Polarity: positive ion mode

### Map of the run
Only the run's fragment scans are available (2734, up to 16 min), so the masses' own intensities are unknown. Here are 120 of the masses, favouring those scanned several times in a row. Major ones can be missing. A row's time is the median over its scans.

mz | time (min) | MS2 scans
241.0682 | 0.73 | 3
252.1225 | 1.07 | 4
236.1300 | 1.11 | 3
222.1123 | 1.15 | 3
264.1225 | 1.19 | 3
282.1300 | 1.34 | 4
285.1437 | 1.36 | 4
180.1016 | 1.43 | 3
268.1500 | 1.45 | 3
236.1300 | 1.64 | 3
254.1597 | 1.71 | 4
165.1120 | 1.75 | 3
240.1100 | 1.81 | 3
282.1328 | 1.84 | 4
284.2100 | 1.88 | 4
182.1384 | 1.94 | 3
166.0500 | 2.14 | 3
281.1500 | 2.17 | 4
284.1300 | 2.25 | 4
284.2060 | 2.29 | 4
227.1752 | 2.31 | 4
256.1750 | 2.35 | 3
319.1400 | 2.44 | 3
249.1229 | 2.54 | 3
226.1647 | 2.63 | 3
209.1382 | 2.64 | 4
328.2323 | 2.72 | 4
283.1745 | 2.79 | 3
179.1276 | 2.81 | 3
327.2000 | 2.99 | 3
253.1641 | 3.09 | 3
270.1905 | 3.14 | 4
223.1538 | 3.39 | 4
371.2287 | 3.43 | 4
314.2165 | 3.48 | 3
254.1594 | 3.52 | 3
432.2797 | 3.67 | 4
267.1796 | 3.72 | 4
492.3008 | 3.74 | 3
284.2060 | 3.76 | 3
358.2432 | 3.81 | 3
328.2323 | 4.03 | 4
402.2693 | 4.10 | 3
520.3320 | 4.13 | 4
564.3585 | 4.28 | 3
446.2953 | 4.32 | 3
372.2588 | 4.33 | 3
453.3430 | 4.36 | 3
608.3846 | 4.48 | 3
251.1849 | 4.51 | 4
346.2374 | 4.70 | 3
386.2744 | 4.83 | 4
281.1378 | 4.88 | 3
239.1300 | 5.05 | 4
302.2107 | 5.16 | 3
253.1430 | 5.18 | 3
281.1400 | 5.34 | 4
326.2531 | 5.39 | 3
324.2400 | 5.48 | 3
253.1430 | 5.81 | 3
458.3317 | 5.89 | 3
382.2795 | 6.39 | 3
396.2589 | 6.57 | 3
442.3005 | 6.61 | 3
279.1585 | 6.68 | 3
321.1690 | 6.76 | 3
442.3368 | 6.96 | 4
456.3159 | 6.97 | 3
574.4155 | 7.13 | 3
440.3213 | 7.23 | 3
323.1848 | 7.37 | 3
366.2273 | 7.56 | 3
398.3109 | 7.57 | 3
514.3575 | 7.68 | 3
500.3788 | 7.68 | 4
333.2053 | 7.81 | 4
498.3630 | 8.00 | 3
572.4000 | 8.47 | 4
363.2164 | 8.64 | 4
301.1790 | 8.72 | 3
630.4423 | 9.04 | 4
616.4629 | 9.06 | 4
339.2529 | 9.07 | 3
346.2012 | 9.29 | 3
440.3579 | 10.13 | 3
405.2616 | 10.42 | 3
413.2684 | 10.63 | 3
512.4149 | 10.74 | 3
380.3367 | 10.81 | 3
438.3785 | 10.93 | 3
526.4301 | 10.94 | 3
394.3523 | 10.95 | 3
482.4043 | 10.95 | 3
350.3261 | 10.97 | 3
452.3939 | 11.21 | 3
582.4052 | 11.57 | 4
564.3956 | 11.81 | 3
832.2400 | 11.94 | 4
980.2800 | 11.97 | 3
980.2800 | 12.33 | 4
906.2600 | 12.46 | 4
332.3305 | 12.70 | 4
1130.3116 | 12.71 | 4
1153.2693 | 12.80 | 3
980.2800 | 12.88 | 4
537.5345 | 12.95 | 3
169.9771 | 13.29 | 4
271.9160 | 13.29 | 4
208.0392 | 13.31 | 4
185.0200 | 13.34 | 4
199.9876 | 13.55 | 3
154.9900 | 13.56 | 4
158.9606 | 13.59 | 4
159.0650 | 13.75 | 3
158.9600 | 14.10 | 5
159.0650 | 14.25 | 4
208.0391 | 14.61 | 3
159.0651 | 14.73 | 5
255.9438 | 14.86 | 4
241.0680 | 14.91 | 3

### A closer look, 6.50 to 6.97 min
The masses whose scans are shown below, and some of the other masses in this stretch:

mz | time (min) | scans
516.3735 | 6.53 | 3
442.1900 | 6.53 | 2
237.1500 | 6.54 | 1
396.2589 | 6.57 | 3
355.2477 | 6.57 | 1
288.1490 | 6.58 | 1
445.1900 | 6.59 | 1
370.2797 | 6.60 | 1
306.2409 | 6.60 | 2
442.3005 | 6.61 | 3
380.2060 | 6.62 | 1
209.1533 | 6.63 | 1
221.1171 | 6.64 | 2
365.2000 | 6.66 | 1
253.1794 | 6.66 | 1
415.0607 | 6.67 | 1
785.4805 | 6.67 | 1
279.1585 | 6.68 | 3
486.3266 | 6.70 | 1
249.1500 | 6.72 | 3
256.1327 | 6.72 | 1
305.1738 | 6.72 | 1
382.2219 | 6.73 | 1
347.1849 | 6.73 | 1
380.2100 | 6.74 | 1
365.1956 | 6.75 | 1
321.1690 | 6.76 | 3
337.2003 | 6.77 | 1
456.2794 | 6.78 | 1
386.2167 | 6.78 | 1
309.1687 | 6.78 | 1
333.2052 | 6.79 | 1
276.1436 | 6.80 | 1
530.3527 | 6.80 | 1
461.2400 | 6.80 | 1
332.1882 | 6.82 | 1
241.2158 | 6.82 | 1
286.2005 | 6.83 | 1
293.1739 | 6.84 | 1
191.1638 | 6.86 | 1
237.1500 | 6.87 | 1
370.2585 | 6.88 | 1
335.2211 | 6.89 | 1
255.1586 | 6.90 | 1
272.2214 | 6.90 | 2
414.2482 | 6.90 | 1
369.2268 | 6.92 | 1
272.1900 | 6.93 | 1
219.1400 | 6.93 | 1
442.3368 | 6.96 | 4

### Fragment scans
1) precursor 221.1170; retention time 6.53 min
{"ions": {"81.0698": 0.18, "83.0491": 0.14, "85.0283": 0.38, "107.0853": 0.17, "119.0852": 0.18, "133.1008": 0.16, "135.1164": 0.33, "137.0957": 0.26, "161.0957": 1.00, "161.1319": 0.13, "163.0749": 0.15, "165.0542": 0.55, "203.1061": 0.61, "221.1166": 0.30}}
Composition C13H17O3+; not identified further.
Peaks: 81.0698 = C6H9+ loss of C7H8O3 | 83.0491 = C5H7O+ loss of C8H10O2 | 85.0283 = C4H5O2+ loss of C9H12O | 107.0853 = C8H11+ loss of C5H6O3 | 119.0852 = C9H11+ loss of C4H6O3 | 135.1164 = C10H15+ loss of C3H2O3 | 137.0957 = C9H13O+ loss of C4H4O2 | 161.0957 = C11H13O+ loss of C2H4O2 | 163.0749 = C10H11O2+ loss of C3H6O | 165.0542 = C9H9O3+ loss of C4H8 | 203.1061 = C13H15O2+ loss of H2O | 221.1166 = C13H17O3+ precursor

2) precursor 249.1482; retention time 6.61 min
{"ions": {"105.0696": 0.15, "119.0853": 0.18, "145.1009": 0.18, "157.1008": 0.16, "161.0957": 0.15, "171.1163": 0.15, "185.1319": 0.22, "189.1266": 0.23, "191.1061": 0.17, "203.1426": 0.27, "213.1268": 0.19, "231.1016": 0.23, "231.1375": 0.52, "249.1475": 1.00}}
Ion C15H21O3+, likely [M+H]+ of C15H20O3; structure open.
Peaks: 105.0696 = C8H9+ loss of C7H12O3 | 119.0853 = C9H11+ loss of C6H10O3 | 157.1008 = C12H13+ loss of C3H8O3 | 161.0957 = C11H13O+ loss of C4H8O2 | 171.1163 = C13H15+ loss of C2H6O3 | 185.1319 = C14H17+ loss of CH2O2 + H2O | 189.1266 = C13H17O+ loss of C2H4O2 | 191.1061 = C12H15O2+ loss of C3H6O | 203.1426 = C14H19O+ loss of CH2O2 | 213.1268 = C15H17O+ loss of 2 H2O | 231.1375 = C15H19O2+ loss of H2O | 249.1475 = C15H21O3+ precursor

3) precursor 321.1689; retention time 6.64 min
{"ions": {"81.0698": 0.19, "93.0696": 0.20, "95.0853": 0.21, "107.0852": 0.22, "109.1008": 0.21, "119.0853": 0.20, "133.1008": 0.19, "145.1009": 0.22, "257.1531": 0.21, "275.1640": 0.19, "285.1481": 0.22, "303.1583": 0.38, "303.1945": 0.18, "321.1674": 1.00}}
Composition C18H25O5+; not identified further.
Peaks: 81.0698 = C6H9+ | 93.0696 = C7H9+ | 95.0853 = C7H11+ | 107.0852 = C8H11+ | 109.1008 = C8H13+ | 119.0853 = C9H11+ | 257.1531 = C17H21O2+ loss of CH2O2 + H2O | 275.1640 = C17H23O3+ loss of CH2O2 | 285.1481 = C18H21O3+ loss of 2 H2O | 303.1583 = C18H23O4+ loss of H2O | 321.1674 = C18H25O5+ precursor

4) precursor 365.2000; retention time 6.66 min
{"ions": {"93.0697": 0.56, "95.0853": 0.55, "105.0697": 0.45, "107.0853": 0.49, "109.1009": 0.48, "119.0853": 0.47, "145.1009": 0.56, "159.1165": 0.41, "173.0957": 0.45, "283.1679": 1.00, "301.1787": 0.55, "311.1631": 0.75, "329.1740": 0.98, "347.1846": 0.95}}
Likely calcium adduct ion: CaC16H36NO3Cl+. A better scan would help confirm this.

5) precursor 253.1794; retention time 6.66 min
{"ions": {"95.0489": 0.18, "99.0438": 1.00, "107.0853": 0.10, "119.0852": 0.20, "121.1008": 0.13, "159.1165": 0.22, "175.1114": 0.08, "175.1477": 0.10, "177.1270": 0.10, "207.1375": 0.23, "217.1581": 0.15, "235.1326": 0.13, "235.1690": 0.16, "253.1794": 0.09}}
Composition C15H25O3+; not identified further.
Peaks: 95.0489 = C6H7O+ loss of C9H18O2 | 99.0438 = C5H7O2+ loss of C10H18O | 107.0853 = C8H11+ loss of C7H14O3 | 119.0852 = C9H11+ loss of C6H14O3 | 175.1114 = C12H15O+ | 175.1477 = C13H19+ loss of C2H6O3 | 177.1270 = C12H17O+ loss of C3H8O2 | 207.1375 = C13H19O2+ loss of C2H6O | 217.1581 = C15H21O+ loss of 2 H2O | 235.1690 = C15H23O2+ loss of H2O | 253.1794 = C15H25O3+ precursor

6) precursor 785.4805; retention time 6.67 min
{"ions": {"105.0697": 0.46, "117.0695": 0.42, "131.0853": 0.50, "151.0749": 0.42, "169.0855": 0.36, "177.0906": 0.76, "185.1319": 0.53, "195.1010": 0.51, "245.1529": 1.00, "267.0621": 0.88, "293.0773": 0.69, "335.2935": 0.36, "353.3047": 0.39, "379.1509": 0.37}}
Small ions: 131.0853 C10H11+, 117.0695 C9H9+, 105.0697 C8H9+. No confident formula. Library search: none.

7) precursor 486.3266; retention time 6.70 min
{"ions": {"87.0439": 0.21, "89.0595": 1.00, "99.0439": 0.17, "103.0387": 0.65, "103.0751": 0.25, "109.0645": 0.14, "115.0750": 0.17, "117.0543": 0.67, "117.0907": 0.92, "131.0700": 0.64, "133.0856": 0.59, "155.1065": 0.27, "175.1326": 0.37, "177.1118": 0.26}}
Ion C22H48NO10+, likely [M+NH4]+ of C22H44O10; structure open.
Peaks: 87.0439 = C4H7O2+ | 89.0595 = C4H9O2+ | 99.0439 = C5H7O2+ | 103.0387 = C4H7O3+ | 103.0751 = C5H11O2+ | 109.0645 = C7H9O+ | 115.0750 = C6H11O2+ | 117.0543 = C5H9O3+ | 117.0907 = C6H13O2+ | 131.0700 = C6H11O3+ | 155.1065 = C9H15O2+ | 175.1326 = C9H19O3+ | 177.1118 = C8H17O4+

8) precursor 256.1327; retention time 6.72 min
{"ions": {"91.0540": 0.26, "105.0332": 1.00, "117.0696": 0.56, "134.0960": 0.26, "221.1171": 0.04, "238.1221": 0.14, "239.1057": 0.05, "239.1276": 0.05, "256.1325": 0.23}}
C16H17NO2, seen as [M+H]+. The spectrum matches N-Benzoyl-L-phenylalaninol, c1ccccc1C(=O)NC(CO)Cc1ccccc1 (MSI level 2).
Peaks: 91.0540 = C7H7+ benzyl/tropylium | 105.0332 = C7H5O+ benzoyl | 117.0696 = C9H9+ loss of C7H9NO2 | 134.0960 = C9H12N+ loss of C7H6O2 | 238.1221 = C16H16NO+ loss of H2O | 239.1057 = C16H15O2+ loss of NH3 | 256.1325 = C16H18NO2+ precursor

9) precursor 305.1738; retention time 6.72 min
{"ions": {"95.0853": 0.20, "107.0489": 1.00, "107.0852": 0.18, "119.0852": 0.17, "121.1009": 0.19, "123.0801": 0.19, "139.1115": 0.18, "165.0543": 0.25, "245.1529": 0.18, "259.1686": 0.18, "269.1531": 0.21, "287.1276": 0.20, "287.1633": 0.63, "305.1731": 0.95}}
Composition C18H25O4+; not identified further.
Peaks: 95.0853 = C7H11+ | 107.0489 = C7H7O+ loss of C11H18O3 | 107.0852 = C8H11+ loss of C10H14O4 | 119.0852 = C9H11+ loss of C9H14O4 | 123.0801 = C8H11O+ loss of C10H14O3 | 139.1115 = C9H15O+ loss of C9H10O3 | 165.0543 = C9H9O3+ loss of C9H16O | 245.1529 = C16H21O2+ loss of C2H4O2 | 259.1686 = C17H23O2+ loss of CH2O2 | 269.1531 = C18H21O2+ loss of 2 H2O | 287.1633 = C18H23O3+ loss of H2O | 305.1731 = C18H25O4+ precursor

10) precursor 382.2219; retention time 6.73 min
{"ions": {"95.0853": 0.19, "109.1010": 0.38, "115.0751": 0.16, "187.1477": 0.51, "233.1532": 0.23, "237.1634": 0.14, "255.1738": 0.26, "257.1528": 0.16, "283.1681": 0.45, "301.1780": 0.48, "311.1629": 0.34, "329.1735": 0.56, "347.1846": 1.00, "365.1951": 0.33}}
Ion C20H32NO6+, likely [M+NH4]+ of C20H28O6; structure open.
Peaks: 95.0853 = C7H11+ | 109.1010 = C8H13+ | 115.0751 = C6H11O2+ | 187.1477 = C14H19+ loss of C6H13NO6 | 233.1532 = C15H21O2+ loss of C5H11NO4 | 237.1634 = C18H21+ | 255.1738 = C18H23O+ | 257.1528 = C17H21O2+ | 283.1681 = C19H23O2+ | 301.1780 = C19H25O3+ | 311.1629 = C20H23O3+ | 329.1735 = C20H25O4+ loss of 2 H2O + NH3 | 347.1846 = C20H27O5+ loss of H2O + NH3 | 365.1951 = C20H29O6+ loss of NH3

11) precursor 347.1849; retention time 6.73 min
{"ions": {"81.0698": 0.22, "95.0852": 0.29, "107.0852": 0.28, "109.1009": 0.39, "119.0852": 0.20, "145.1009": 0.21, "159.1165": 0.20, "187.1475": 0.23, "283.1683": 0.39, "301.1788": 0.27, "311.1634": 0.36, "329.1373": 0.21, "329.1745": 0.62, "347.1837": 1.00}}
Comes out with scan 10, and the two masses fit one molecule, C20H28O6, as [M+NH4]+ there and [M+H-H2O]+ here. The ion is then C20H27O5+.
Peaks: 81.0698 = C6H9+ | 95.0852 = C7H11+ | 107.0852 = C8H11+ | 109.1009 = C8H13+ | 119.0852 = C9H11+ | 187.1475 = C14H19+ loss of C6H8O5 | 283.1683 = C19H23O2+ loss of CH2O2 + H2O | 301.1788 = C19H25O3+ loss of CH2O2 | 311.1634 = C20H23O3+ loss of 2 H2O | 329.1745 = C20H25O4+ loss of H2O | 347.1837 = C20H27O5+ precursor

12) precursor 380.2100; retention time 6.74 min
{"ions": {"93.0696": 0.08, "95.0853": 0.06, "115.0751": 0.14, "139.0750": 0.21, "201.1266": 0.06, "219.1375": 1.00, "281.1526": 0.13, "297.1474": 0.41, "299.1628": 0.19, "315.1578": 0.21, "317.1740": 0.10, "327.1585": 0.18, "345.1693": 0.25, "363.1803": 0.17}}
Small ions: 115.0751 C6H11O2+, 95.0853 C7H11+, 93.0696 C7H9+. Ranked ion formulas (unconfirmed): C20H31ClN3O2+, score 0.08. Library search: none.

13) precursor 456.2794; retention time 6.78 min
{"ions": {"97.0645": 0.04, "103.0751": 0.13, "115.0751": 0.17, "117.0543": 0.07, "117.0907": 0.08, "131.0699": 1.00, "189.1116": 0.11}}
Ion C20H42NO10+, likely [M+NH4]+ of C20H38O10; structure open.
Peaks: 97.0645 = C6H9O+ | 103.0751 = C5H11O2+ | 115.0751 = C6H11O2+ | 117.0543 = C5H9O3+ | 117.0907 = C6H13O2+ | 131.0699 = C6H11O3+ | 189.1116 = C9H17O4+

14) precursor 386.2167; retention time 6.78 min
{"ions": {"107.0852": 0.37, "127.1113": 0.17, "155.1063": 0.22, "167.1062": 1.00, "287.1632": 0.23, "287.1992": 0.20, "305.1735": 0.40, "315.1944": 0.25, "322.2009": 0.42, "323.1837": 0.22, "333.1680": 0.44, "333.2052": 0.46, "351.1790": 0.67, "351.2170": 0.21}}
Composition C19H32NO7+; not identified further.
Peaks: 107.0852 = C8H11+ | 127.1113 = C8H15O+ | 155.1063 = C9H15O2+ | 167.1062 = C10H15O2+ | 287.1632 = C18H23O3+ | 305.1735 = C18H25O4+ | 322.2009 = C18H28NO4+ loss of CH2O2 + H2O | 323.1837 = C18H27O5+ loss of CH5NO2 | 333.1680 = C19H25O5+ loss of 2 H2O + NH3 | 351.1790 = C19H27O6+ loss of H2O + NH3

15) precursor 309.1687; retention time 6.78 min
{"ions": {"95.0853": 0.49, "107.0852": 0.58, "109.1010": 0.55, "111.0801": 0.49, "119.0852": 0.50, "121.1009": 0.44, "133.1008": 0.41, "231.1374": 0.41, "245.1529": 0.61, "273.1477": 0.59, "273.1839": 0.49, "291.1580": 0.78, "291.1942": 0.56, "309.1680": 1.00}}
Composition C17H25O5+; not identified further.
Peaks: 95.0853 = C7H11+ | 107.0852 = C8H11+ | 109.1010 = C8H13+ | 111.0801 = C7H11O+ loss of C10H14O4 | 119.0852 = C9H11+ loss of C8H14O5 | 231.1374 = C15H19O2+ loss of C2H6O3 | 245.1529 = C16H21O2+ loss of CH2O2 + H2O | 273.1477 = C17H21O3+ loss of 2 H2O | 291.1580 = C17H23O4+ loss of H2O | 309.1680 = C17H25O5+ precursor

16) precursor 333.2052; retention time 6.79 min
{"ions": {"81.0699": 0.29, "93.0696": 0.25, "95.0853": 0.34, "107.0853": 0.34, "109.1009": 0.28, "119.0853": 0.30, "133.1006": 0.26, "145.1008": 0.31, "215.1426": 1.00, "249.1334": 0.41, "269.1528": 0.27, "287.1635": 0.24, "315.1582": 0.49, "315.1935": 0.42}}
Mass differences fit H2O to 315.1935, C2H6O to 287.1635. Small ions: 119.0853 C9H11+, 109.1009 C8H13+, 107.0853 C8H11+, 95.0853 C7H11+, 93.0696 C7H9+, 81.0699 C6H9+. No confident formula. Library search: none.

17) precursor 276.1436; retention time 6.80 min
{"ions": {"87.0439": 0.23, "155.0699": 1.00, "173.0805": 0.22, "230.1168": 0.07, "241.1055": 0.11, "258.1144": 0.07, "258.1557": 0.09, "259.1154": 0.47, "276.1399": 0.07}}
Ion C12H22NO6+, likely [M+NH4]+ of C12H18O6; structure open.
Peaks: 87.0439 = C4H7O2+ loss of C8H15NO4 | 155.0699 = C8H11O3+ loss of C4H11NO3 | 173.0805 = C8H13O4+ loss of C4H9NO2 | 241.1055 = C12H17O5+ loss of H2O + NH3
Chance of each structure for C12H18O6 [M+NH4]+: 4,8,12-trimethyl-1,5,9-trioxacyclododecane-2,6,10-trione, CC1CC(=O)OC(C)CC(=O)OC(C)CC(=O)O1 (48%) | 3,8,12-trimethyl-1,5,9-trioxacyclododecane-2,6,10-trione, CC1CC(=O)OCC(C)C(=O)OC(C)CC(=O)O1 (6%) | 3-(3-but-3-enoyloxybutanoyloxy)butanoic acid, C=CCC(=O)OC(C)CC(=O)OC(C)CC(=O)O (3%) | none of these (43%)

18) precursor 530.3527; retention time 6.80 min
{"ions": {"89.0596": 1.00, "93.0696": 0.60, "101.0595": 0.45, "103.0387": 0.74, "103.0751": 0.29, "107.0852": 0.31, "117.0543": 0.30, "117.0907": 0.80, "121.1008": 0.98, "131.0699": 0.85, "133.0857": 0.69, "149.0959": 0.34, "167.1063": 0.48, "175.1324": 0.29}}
Small ions: 149.0959 C10H13O+, 131.0699 C6H11O3+, 117.0907 C6H13O2+, 117.0543 C5H9O3+, 107.0852 C8H11+, 103.0751 C5H11O2+, 103.0387 C4H7O3+, 101.0595 C5H9O2+, 93.0696 C7H9+, 89.0596 C4H9O2+. Possible markers: 89.0596 (polyethylene glycol unit). Ranked ion formulas (unconfirmed): C24H52NO11+, score 0.43. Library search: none.

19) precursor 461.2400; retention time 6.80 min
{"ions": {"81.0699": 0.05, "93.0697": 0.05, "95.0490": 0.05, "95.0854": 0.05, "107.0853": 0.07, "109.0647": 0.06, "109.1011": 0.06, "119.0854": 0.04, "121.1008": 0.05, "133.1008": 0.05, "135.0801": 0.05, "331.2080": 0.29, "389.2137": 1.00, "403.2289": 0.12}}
Small ions: 109.1011 C8H13+, 109.0647 C7H9O+, 107.0853 C8H11+, 95.0854 C7H11+, 95.0490 C6H7O+. No confident formula. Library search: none.

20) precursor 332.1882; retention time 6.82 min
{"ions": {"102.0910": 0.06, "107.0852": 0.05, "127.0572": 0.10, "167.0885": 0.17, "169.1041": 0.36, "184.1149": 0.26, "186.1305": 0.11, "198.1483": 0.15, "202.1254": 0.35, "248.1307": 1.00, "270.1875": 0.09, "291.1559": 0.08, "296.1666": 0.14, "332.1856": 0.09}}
Ion C16H30NO4S+, likely [M+H]+ of C16H29NO4S; structure open.
Peaks: 102.0910 = C5H12NO+ | 107.0852 = C8H11+ | 127.0572 = C7H11S+ | 167.0885 = C10H15S+ loss of C6H15NO4 | 169.1041 = C10H17S+ loss of C6H13NO4 | 184.1149 = C10H18NS+ loss of C6H12O4 | 186.1305 = C10H20NS+ loss of C6H10O4 | 198.1483 = C11H20NO2+ loss of C5H10O2S | 202.1254 = C10H20NOS+ loss of C6H10O3 | 248.1307 = C11H22NO3S+ loss of C5H8O | 270.1875 = C15H28NOS+ loss of CH2O3 | 296.1666 = C16H26NO2S+ loss of 2 H2O | 332.1856 = C16H30NO4S+ precursor

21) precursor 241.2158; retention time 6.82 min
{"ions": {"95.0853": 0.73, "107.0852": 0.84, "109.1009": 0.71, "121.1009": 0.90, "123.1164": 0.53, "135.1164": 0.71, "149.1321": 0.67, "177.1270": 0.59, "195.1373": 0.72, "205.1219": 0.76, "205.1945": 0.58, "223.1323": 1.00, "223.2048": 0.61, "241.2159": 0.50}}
Ion C15H29O2+, likely [M+H]+ of C15H28O2; structure open.
Peaks: 95.0853 = C7H11+ loss of C8H18O2 | 107.0852 = C8H11+ | 109.1009 = C8H13+ loss of C7H16O2 | 123.1164 = C9H15+ loss of C6H14O2 | 205.1945 = C15H25+ loss of 2 H2O | 223.2048 = C15H27O+ loss of H2O | 241.2159 = C15H29O2+ precursor

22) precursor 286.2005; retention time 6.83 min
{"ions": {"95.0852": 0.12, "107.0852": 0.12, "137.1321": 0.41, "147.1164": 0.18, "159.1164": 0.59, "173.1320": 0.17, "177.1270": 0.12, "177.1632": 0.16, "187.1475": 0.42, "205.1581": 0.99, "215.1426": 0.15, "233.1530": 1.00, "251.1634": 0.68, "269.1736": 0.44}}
Ion C15H28NO4+, likely [M+NH4]+ of C15H24O4; structure open.
Peaks: 95.0852 = C7H11+ loss of C8H17NO4 | 107.0852 = C8H11+ loss of C7H17NO4 | 137.1321 = C10H17+ loss of C5H11NO4 | 173.1320 = C13H17+ | 177.1270 = C12H17O+ | 177.1632 = C13H21+ loss of C2H7NO4 | 187.1475 = C14H19+ | 205.1581 = C14H21O+ | 215.1426 = C15H19O+ | 233.1530 = C15H21O2+ loss of 2 H2O + NH3 | 251.1634 = C15H23O3+ loss of H2O + NH3 | 269.1736 = C15H25O4+ loss of NH3

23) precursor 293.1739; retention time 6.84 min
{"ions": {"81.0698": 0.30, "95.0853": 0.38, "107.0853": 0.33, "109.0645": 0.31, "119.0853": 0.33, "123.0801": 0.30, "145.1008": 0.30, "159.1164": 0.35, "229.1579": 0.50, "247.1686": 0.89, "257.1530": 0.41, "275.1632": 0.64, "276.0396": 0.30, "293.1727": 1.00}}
Composition C17H25O4+; not identified further.
Peaks: 81.0698 = C6H9+ | 95.0853 = C7H11+ loss of C10H14O4 | 107.0853 = C8H11+ loss of C9H14O4 | 109.0645 = C7H9O+ loss of C10H16O3 | 119.0853 = C9H11+ loss of C8H14O4 | 123.0801 = C8H11O+ loss of C9H14O3 | 229.1579 = C16H21O+ loss of CH2O2 + H2O | 247.1686 = C16H23O2+ loss of CH2O2 | 257.1530 = C17H21O2+ loss of 2 H2O | 275.1632 = C17H23O3+ loss of H2O | 293.1727 = C17H25O4+ precursor

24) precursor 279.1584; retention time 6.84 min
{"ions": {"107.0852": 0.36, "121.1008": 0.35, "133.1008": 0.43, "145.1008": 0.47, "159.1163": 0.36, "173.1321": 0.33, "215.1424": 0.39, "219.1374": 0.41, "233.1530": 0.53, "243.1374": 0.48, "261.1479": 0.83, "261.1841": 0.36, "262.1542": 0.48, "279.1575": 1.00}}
Ion C16H23O4+, likely [M+H]+ of C16H22O4; structure open.
Peaks: 107.0852 = C8H11+ loss of C8H12O4 | 173.1321 = C13H17+ loss of C3H6O4 | 215.1424 = C15H19O+ loss of CH2O2 + H2O | 219.1374 = C14H19O2+ loss of C2H4O2 | 233.1530 = C15H21O2+ loss of CH2O2 | 243.1374 = C16H19O2+ loss of 2 H2O | 261.1479 = C16H21O3+ loss of H2O | 279.1575 = C16H23O4+ precursor

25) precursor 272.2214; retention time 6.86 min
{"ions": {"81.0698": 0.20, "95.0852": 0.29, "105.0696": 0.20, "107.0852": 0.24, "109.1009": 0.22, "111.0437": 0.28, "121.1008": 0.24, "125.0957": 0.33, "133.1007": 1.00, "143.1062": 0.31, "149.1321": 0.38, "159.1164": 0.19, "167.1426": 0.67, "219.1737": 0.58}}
Composition C15H30NO3+; not identified further.
Peaks: 81.0698 = C6H9+ loss of C9H21NO3 | 95.0852 = C7H11+ loss of C8H19NO3 | 105.0696 = C8H9+ | 107.0852 = C8H11+ | 109.1009 = C8H13+ loss of C7H17NO3 | 111.0437 = C6H7O2+ | 125.0957 = C8H13O+ loss of C7H17NO2 | 143.1062 = C8H15O2+ loss of C7H15NO | 149.1321 = C11H17+ | 167.1426 = C11H19O+ loss of C4H11NO2 | 219.1737 = C15H23O+ loss of 2 H2O + NH3

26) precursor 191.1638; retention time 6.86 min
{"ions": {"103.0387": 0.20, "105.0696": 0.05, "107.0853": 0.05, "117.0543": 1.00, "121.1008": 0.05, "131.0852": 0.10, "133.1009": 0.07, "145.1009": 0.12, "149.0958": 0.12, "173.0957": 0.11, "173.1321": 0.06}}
Ion formula probably C10H23O3+. A better scan would help confirm this. Some main peaks are unassigned, so the spectrum may be mixed.

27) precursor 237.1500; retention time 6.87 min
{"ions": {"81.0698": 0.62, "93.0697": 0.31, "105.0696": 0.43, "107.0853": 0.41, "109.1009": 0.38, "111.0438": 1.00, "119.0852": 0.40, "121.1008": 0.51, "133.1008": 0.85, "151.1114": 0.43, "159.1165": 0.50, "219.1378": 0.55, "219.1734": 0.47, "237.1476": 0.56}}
Composition C14H21O3+; not identified further.
Peaks: 81.0698 = C6H9+ loss of C8H12O3 | 93.0697 = C7H9+ loss of C7H12O3 | 105.0696 = C8H9+ loss of C6H12O3 | 107.0853 = C8H11+ loss of C6H10O3 | 109.1009 = C8H13+ loss of C6H8O3 | 111.0438 = C6H7O2+ loss of C8H14O | 119.0852 = C9H11+ loss of C5H10O3 | 151.1114 = C10H15O+ loss of C4H6O2 | 219.1378 = C14H19O2+ loss of H2O | 237.1476 = C14H21O3+ precursor

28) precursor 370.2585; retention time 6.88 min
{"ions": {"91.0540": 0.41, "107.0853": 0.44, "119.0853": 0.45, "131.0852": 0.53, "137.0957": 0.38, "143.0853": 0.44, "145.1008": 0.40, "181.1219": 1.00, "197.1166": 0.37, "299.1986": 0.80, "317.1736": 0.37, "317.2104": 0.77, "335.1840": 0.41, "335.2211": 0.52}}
Ion C20H36NO5+, likely [M+NH4]+ of C20H32O5; structure open.
Peaks: 91.0540 = C7H7+ | 107.0853 = C8H11+ | 119.0853 = C9H11+ | 131.0852 = C10H11+ | 137.0957 = C9H13O+ | 143.0853 = C11H11+ | 181.1219 = C11H17O2+ loss of C9H19NO3 | 197.1166 = C11H17O3+ loss of C9H19NO2 | 299.1986 = C20H27O2+ | 317.2104 = C20H29O3+ loss of 2 H2O + NH3 | 335.2211 = C20H31O4+ loss of H2O + NH3

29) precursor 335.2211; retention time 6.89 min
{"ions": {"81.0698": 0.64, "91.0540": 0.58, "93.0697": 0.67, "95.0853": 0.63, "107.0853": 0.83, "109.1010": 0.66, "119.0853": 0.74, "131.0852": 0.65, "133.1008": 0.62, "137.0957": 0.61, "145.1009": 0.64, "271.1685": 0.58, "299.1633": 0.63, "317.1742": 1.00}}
Composition C20H31O4+; not identified further.
Peaks: 81.0698 = C6H9+ | 91.0540 = C7H7+ | 93.0697 = C7H9+ | 95.0853 = C7H11+ | 107.0853 = C8H11+ | 109.1010 = C8H13+ | 119.0853 = C9H11+ | 131.0852 = C10H11+ | 137.0957 = C9H13O+ loss of C11H18O3 | 271.1685 = C18H23O2+

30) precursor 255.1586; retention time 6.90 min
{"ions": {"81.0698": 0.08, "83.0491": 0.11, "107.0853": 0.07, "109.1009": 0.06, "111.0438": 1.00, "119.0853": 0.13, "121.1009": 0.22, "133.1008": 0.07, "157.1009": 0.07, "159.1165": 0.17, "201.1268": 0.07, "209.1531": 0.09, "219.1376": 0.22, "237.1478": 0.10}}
Composition C14H23O4+; not identified further.
Peaks: 81.0698 = C6H9+ loss of C8H14O4 | 83.0491 = C5H7O+ loss of C9H16O3 | 107.0853 = C8H11+ loss of C6H12O4 | 109.1009 = C8H13+ loss of C6H10O4 | 111.0438 = C6H7O2+ loss of C8H16O2 | 119.0853 = C9H11+ loss of C5H12O4 | 157.1009 = C12H13+ | 201.1268 = C14H17O+ loss of 3 H2O | 209.1531 = C13H21O2+ loss of CH2O2 | 219.1376 = C14H19O2+ loss of 2 H2O | 237.1478 = C14H21O3+ loss of H2O

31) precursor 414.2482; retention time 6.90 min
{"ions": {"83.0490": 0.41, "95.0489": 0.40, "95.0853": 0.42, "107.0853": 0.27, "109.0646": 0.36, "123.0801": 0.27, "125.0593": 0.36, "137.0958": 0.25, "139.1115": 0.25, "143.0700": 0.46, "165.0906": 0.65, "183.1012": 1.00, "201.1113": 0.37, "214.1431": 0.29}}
Ion C21H36NO7+, likely [M+H]+ of C21H35NO7; structure open.
Peaks: 83.0490 = C5H7O+ | 95.0489 = C6H7O+ | 95.0853 = C7H11+ | 107.0853 = C8H11+ | 109.0646 = C7H9O+ | 123.0801 = C8H11O+ | 125.0593 = C7H9O2+ | 137.0958 = C9H13O+ | 139.1115 = C9H15O+ | 143.0700 = C7H11O3+ | 165.0906 = C10H13O2+ | 183.1012 = C10H15O3+ | 201.1113 = C10H17O4+ | 214.1431 = C11H20NO3+

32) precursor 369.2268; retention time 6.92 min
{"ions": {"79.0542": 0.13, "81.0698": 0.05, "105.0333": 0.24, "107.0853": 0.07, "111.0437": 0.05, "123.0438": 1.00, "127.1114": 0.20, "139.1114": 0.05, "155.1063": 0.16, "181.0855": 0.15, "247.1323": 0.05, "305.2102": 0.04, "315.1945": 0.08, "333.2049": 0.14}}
Ion formula probably C20H33O6+.
Peaks: 79.0542 = C6H7+ | 81.0698 = C6H9+ | 105.0333 = C7H5O+ | 107.0853 = C8H11+ | 111.0437 = C6H7O2+ | 123.0438 = C7H7O2+ | 127.1114 = C8H15O+ | 139.1114 = C9H15O+ | 155.1063 = C9H15O2+ | 181.0855 = C10H13O3+ loss of C10H20O3 | 305.2102 = C19H29O3+ loss of CH2O2 + H2O | 315.1945 = C20H27O3+ loss of 3 H2O | 333.2049 = C20H29O4+ loss of 2 H2O

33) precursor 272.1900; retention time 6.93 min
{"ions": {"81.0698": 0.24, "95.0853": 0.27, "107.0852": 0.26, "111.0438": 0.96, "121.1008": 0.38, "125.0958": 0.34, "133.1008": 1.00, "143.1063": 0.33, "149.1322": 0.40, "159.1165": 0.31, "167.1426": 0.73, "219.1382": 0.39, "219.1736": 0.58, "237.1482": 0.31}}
Small ions: 149.1322 C11H17+, 107.0852 C8H11+, 95.0853 C7H11+, 81.0698 C6H9+. No confident formula. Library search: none.

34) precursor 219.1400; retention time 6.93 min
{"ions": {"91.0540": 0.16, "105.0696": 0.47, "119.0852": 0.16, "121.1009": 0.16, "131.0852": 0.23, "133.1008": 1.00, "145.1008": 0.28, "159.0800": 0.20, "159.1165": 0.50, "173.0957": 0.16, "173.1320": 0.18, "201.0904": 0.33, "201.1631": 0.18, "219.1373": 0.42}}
Composition C14H19O2+; not identified further.
Peaks: 91.0540 = C7H7+ loss of C7H12O2 | 105.0696 = C8H9+ loss of C6H10O2 | 119.0852 = C9H11+ loss of C5H8O2 | 131.0852 = C10H11+ loss of C4H8O2 | 159.0800 = C11H11O+ loss of C3H8O | 173.0957 = C12H13O+ loss of C2H6O | 173.1320 = C13H17+ loss of CH2O2 | 219.1373 = C14H19O2+ precursor

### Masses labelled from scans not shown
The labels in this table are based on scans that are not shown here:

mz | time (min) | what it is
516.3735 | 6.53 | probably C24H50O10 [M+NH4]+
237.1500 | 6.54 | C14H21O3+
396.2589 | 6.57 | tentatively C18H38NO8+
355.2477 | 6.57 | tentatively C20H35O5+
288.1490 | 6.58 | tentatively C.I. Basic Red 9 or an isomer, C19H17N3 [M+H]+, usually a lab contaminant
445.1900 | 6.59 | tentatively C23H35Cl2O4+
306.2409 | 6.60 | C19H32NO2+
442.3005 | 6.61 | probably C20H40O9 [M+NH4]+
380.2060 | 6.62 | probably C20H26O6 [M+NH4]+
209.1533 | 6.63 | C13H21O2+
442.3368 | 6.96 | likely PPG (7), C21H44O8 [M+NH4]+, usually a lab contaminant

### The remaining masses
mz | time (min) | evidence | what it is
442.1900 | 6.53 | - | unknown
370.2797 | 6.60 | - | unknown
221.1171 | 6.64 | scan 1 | C13H17O3+
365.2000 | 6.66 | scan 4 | probably a calcium adduct ion
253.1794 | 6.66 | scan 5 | C15H25O3+
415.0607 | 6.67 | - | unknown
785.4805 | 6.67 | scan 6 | unknown
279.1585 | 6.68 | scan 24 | probably C16H22O4 [M+H]+
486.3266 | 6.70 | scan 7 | probably C22H44O10 [M+NH4]+
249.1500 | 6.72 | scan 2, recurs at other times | probably C15H20O3 [M+H]+ (perhaps background, or a peak's tail)
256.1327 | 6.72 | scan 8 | putatively N-Benzoyl-L-phenylalaninol, C16H17NO2 [M+H]+
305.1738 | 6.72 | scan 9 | C18H25O4+
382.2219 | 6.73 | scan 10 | probably C20H28O6 [M+NH4]+
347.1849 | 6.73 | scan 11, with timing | probably [M+H-H2O]+ of the molecule that gives 382.2219 (C20H28O6)
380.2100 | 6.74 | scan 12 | unknown
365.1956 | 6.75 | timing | probably [M+H]+ of the molecule that gives 382.2219 (C20H28O6)
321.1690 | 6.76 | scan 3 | C18H25O5+
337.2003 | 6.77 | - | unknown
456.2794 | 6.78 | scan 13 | probably C20H38O10 [M+NH4]+
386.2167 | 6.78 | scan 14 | C19H32NO7+
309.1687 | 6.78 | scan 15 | C17H25O5+
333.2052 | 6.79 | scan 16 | unknown
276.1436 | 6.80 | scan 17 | probably C12H18O6 [M+NH4]+
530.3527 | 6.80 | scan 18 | unknown
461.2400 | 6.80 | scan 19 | unknown
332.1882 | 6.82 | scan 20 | probably C16H29NO4S [M+H]+
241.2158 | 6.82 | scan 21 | probably C15H28O2 [M+H]+
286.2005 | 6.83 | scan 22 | probably C15H24O4 [M+NH4]+
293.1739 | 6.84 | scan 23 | C17H25O4+
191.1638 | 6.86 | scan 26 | tentatively C10H23O3+ (the spectrum may be mixed)
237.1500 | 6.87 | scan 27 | C14H21O3+
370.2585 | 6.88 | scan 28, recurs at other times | probably C20H32O5 [M+NH4]+ (perhaps background, or a peak's tail)
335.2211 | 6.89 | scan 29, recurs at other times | C20H31O4+ (perhaps background, or a peak's tail)
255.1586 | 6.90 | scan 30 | C14H23O4+
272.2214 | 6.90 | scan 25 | C15H30NO3+
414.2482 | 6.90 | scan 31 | probably C21H35NO7 [M+H]+
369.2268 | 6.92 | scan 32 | tentatively C20H33O6+
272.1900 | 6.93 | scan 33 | unknown
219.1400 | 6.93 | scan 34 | C14H19O2+

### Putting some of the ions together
- At 6.73 min, 3 masses probably come from one molecule, C20H28O6: 382.2219 [M+NH4]+, 365.1956 [M+H]+ and 347.1849 [M+H-H2O]+.